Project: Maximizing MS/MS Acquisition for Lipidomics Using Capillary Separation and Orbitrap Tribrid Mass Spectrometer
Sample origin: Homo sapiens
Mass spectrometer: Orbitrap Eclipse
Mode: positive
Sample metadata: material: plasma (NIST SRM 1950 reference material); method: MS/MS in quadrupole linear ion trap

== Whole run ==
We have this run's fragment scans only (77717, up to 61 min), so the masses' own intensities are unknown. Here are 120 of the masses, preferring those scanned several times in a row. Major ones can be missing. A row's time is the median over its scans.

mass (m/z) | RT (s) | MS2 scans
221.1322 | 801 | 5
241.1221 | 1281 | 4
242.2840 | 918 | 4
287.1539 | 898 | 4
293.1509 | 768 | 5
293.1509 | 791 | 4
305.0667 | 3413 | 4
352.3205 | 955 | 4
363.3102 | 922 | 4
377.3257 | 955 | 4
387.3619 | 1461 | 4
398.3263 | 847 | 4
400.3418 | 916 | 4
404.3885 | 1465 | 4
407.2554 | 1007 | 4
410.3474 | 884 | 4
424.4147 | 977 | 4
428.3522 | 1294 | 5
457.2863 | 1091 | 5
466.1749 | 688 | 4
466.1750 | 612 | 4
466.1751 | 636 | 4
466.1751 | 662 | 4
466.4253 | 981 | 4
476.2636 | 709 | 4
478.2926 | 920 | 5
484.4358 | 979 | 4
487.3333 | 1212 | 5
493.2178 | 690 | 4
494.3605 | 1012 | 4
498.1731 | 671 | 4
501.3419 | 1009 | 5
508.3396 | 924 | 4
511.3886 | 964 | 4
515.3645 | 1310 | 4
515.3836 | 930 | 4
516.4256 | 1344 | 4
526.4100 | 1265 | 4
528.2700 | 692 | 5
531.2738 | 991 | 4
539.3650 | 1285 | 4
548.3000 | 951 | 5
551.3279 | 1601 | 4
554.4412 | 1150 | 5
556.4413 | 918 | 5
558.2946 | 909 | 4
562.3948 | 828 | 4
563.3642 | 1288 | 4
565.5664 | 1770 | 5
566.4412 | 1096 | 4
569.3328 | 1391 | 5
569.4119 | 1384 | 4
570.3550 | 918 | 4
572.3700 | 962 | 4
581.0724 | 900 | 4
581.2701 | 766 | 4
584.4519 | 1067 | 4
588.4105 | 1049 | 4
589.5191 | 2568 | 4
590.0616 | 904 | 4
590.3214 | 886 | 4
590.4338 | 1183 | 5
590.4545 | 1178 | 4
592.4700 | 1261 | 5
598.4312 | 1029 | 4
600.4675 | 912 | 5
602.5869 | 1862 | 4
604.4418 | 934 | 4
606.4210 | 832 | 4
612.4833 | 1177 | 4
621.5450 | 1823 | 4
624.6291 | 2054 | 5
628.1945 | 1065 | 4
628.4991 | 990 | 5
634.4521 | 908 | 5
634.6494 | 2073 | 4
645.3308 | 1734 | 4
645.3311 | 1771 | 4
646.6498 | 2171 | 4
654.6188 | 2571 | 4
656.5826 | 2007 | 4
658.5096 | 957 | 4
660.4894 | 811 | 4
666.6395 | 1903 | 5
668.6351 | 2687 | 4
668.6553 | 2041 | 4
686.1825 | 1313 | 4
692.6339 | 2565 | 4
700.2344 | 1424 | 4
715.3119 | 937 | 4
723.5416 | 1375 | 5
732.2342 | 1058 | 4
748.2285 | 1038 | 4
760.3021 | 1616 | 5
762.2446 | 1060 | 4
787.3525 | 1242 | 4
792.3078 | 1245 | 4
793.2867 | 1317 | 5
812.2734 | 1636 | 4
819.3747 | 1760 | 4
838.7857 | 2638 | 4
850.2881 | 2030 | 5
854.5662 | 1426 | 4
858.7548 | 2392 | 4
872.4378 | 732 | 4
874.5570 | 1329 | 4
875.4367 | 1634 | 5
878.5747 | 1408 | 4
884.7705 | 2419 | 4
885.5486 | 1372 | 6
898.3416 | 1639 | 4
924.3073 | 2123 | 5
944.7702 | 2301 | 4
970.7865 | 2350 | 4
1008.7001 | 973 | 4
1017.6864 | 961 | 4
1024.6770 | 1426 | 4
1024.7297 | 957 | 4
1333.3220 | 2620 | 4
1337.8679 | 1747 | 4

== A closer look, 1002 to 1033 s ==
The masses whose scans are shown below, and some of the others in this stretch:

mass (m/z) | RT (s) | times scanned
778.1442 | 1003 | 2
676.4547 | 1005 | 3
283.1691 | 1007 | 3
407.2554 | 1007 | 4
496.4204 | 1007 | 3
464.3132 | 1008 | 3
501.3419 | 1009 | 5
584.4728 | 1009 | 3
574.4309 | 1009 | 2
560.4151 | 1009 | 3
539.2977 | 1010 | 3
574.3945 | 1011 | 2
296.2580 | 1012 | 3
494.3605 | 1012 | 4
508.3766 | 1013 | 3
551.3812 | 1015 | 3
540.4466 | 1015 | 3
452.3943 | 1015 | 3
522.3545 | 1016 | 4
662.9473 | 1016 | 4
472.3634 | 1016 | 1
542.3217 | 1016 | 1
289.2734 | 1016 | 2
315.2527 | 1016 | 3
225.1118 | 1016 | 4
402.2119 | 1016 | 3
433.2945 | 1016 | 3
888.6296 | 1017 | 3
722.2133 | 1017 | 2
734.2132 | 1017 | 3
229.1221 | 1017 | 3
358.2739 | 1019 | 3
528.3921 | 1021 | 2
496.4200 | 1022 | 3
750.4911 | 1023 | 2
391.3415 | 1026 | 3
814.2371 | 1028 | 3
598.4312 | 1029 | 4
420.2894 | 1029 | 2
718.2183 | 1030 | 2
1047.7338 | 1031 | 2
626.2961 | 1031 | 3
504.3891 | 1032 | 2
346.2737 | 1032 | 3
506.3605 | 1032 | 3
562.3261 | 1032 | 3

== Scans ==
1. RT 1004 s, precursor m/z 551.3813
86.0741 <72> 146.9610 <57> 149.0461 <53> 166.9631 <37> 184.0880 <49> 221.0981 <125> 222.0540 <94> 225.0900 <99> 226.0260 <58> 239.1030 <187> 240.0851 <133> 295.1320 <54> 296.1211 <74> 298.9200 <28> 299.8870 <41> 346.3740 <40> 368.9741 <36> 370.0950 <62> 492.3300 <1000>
Best ion formula, uncertain: C27H56N2O7P+. This ion alone may not settle the call. (p = 0.75).
Assigned peaks: 239.1030 C9H20O5P+; 226.0260 C9H9NO4P+; 225.0900 C15H13O2+

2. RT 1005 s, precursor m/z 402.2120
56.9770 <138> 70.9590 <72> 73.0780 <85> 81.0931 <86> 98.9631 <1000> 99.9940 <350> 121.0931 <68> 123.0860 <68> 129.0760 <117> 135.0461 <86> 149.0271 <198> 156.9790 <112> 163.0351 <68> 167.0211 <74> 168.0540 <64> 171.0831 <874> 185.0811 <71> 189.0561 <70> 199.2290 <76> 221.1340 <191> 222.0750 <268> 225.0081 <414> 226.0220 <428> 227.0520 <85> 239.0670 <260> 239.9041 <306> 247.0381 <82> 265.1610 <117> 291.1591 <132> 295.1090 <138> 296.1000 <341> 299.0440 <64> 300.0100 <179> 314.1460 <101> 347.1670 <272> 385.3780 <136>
Likely siloxane background ion. This scan alone may not settle the call. (p = 0.93)

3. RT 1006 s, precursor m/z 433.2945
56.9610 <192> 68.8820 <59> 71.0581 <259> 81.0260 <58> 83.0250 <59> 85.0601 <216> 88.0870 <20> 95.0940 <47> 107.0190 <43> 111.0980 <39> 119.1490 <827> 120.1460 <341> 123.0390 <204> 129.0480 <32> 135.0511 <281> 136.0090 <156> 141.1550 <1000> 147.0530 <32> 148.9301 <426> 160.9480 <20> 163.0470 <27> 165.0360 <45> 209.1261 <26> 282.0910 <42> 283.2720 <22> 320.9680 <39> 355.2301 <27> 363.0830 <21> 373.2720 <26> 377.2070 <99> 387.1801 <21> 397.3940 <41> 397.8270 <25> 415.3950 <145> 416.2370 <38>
Best ion formula, uncertain: C26H41O5+. This ion alone may not settle the call. Much of the strong signal is not assigned to this ion.

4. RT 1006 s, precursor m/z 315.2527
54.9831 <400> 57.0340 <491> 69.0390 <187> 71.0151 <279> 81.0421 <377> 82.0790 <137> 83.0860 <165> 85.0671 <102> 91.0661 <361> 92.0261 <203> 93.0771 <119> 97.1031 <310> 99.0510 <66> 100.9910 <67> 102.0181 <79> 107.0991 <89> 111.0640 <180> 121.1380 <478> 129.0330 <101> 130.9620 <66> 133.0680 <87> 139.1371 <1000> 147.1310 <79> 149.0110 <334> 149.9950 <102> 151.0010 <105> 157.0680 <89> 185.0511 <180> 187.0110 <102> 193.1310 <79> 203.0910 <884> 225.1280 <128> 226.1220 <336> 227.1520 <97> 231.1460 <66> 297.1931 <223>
Best ion formula, uncertain: C18H35O4+. This scan alone may not settle the call. Much of the strong signal is not assigned to this ion.

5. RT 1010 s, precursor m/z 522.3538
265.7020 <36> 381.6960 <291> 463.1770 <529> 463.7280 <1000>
Best ion formula, uncertain: C26H53NO7P+. This scan alone may not settle the call. Much of the strong signal is not assigned to this ion.

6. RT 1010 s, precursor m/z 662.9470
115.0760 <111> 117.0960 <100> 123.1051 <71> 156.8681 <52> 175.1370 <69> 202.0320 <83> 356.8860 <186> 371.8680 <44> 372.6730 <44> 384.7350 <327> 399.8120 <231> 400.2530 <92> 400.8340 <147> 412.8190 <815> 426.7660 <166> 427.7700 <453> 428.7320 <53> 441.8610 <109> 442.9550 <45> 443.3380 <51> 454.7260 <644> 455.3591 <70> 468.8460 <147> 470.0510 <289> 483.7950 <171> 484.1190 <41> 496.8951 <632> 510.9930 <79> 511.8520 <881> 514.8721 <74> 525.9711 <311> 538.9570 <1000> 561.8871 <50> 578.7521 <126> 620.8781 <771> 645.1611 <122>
Likely inorganic or metal-containing ion. (p = 0.65)

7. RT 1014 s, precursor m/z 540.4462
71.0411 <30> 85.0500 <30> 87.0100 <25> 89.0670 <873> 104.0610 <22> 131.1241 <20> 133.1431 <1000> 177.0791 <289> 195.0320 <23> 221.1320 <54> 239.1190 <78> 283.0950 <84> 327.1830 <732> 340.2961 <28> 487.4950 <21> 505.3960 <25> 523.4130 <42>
The ion is C28H62NO8+. This scan alone may not settle the call. Much of the strong signal is not assigned to this ion.

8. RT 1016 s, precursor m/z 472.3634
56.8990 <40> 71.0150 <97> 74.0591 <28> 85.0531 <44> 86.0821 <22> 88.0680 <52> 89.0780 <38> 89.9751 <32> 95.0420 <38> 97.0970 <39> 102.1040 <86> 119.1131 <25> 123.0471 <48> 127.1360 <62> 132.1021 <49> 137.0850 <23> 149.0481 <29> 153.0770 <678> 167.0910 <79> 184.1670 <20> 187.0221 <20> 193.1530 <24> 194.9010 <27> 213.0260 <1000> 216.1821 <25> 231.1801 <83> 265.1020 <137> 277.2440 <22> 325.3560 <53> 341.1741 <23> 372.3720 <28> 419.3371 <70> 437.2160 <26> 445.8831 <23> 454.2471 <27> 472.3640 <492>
Formula: undetermined. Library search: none.

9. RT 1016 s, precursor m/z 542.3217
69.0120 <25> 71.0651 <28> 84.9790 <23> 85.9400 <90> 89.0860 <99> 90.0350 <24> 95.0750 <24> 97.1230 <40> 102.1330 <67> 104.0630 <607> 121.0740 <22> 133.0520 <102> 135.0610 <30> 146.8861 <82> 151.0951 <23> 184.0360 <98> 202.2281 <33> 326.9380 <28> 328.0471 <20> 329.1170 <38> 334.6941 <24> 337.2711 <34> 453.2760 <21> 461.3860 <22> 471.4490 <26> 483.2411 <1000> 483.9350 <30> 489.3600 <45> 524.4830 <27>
Best ion formula, uncertain: C26H50NNaO7P+. This ion alone may not settle the call. Much of the strong signal is not assigned to this ion.

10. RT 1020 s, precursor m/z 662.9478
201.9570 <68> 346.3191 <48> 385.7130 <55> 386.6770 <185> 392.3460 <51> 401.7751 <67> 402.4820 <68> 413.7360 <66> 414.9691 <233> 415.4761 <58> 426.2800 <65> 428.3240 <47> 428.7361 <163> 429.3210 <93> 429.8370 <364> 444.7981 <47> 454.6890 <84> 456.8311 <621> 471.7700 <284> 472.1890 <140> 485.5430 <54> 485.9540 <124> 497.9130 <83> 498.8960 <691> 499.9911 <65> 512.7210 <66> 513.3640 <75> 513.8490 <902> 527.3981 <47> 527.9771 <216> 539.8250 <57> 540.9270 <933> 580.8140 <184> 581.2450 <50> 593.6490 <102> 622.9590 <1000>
Likely inorganic or metal-containing ion. (p = 0.65)

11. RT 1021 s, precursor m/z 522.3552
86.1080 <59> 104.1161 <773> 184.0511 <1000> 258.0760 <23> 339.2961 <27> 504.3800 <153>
Best ion formula, uncertain: C26H53NO7P+. (p = 0.55)

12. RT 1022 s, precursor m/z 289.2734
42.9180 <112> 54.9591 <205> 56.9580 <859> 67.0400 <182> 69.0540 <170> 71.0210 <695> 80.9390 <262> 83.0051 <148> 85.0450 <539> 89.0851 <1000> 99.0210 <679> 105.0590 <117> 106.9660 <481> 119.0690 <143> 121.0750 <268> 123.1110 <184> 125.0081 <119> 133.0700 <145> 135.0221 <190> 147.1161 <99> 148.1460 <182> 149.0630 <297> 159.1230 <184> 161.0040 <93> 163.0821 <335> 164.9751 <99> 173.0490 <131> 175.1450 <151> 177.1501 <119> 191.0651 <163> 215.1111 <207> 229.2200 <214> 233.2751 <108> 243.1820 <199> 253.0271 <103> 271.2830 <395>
Formula: undetermined. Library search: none.

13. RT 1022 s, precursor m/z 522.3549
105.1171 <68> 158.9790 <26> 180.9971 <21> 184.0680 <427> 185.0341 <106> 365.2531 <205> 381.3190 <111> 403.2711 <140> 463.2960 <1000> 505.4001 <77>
Best ion formula, uncertain: C26H53NO7P+. Much of the strong signal is not assigned to this ion.

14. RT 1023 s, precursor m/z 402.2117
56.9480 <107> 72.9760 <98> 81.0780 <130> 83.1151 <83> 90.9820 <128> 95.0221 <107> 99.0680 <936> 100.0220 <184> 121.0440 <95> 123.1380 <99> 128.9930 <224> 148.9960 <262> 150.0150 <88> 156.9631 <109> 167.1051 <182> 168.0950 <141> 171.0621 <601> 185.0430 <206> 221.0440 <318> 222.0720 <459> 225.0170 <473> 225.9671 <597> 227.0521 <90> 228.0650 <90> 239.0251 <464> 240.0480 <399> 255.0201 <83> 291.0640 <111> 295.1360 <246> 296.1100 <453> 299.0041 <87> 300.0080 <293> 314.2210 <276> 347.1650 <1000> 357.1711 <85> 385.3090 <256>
Likely siloxane background ion. This scan alone may not settle the call. (p = 0.93)

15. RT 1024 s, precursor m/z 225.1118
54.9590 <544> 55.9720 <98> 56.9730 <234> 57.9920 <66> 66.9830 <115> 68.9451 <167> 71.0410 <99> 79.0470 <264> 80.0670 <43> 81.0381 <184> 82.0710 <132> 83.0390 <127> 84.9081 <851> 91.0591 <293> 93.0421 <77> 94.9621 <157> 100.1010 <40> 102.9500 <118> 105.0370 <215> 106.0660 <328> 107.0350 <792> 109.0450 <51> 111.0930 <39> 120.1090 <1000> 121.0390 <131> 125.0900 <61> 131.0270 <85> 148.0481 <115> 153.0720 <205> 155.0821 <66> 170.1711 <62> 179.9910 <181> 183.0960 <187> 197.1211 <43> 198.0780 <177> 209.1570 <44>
The ion is C12H17O4+. This scan alone may not settle the call. Much of the strong signal is not assigned to this ion.

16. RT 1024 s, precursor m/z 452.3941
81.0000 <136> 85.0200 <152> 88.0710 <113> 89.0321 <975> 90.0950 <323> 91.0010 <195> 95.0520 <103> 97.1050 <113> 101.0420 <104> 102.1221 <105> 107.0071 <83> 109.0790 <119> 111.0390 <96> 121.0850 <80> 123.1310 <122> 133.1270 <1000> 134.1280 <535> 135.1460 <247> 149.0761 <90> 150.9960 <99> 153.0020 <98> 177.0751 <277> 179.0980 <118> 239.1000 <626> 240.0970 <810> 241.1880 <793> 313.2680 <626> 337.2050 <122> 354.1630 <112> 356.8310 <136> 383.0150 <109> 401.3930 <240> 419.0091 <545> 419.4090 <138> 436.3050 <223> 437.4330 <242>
The ion is C24H54NO6+. This scan alone may not settle the call. Much of the strong signal is not assigned to this ion.

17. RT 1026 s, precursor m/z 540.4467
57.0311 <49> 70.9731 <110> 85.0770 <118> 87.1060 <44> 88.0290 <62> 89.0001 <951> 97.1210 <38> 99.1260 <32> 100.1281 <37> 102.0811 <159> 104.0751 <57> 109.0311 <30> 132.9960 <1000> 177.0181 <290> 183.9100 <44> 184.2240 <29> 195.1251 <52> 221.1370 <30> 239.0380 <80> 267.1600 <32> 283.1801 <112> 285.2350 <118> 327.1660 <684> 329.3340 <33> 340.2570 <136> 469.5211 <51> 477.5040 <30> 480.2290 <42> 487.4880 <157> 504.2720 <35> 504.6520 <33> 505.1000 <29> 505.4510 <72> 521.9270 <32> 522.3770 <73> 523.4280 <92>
The ion is C28H62NO8+. This scan alone may not settle the call. Much of the strong signal is not assigned to this ion.

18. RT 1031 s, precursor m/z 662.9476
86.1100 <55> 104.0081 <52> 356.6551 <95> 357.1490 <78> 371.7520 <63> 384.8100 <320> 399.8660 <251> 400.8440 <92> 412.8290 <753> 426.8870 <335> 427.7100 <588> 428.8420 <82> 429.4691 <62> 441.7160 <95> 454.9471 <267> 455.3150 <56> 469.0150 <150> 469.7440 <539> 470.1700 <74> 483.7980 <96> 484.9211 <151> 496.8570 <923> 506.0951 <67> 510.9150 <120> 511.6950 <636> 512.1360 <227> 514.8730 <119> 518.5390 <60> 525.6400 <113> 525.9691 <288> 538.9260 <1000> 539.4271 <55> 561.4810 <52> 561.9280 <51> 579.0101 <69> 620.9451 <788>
Likely inorganic or metal-containing ion. (p = 0.65)

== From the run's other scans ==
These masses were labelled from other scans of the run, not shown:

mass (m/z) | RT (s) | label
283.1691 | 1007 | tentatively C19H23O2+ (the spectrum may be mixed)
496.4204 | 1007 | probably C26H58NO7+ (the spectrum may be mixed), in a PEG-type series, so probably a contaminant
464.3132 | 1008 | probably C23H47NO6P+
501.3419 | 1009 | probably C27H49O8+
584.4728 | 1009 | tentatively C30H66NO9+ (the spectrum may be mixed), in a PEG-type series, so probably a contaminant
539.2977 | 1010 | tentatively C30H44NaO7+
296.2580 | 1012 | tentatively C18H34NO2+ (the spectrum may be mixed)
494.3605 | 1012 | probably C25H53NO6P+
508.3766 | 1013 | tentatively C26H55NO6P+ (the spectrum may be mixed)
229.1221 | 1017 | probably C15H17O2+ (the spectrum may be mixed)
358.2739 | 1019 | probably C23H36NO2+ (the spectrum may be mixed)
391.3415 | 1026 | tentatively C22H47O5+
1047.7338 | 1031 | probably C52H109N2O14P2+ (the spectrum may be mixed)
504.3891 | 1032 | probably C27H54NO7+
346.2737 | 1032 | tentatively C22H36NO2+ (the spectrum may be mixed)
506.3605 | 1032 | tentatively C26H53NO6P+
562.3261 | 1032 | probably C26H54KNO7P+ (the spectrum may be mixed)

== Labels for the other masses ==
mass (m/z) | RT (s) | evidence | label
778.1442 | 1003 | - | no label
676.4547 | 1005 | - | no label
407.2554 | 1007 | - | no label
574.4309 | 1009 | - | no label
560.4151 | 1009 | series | likely a PEG-type polymer or detergent, in a series 44.026 Da apart in neutral mass
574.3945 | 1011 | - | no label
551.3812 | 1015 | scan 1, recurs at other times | tentatively C27H56N2O7P+ (perhaps background, or a peak's tail)
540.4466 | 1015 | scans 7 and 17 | probably C28H62NO8+ (the spectrum may be mixed), in a PEG-type series, so probably a contaminant
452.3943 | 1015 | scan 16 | probably C24H54NO6+ (the spectrum may be mixed), in a PEG-type series, so probably a contaminant
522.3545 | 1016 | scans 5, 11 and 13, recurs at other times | tentatively C26H53NO7P+ (the spectrum may be mixed) (perhaps background, or a peak's tail)
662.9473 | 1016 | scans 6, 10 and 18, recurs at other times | probably an inorganic or metal-containing ion (perhaps background, or a peak's tail)
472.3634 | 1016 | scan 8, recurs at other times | no label (perhaps background, or a peak's tail)
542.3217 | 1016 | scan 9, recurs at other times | tentatively C26H50NNaO7P+ (the spectrum may be mixed) (perhaps background, or a peak's tail)
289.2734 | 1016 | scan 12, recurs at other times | no label (perhaps background, or a peak's tail)
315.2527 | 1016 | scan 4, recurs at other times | tentatively C18H35O4+ (the spectrum may be mixed) (perhaps background, or a peak's tail)
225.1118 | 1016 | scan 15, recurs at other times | probably C12H17O4+ (the spectrum may be mixed) (perhaps background, or a peak's tail)
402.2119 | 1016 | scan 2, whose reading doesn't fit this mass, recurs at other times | no label (perhaps background, or a peak's tail)
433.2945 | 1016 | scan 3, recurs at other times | tentatively C26H41O5+ (the spectrum may be mixed) (perhaps background, or a peak's tail)
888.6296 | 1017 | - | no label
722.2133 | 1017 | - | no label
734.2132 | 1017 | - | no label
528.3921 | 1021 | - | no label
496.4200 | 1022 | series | likely a PEG-type polymer or detergent, in a series 44.026 Da apart in neutral mass
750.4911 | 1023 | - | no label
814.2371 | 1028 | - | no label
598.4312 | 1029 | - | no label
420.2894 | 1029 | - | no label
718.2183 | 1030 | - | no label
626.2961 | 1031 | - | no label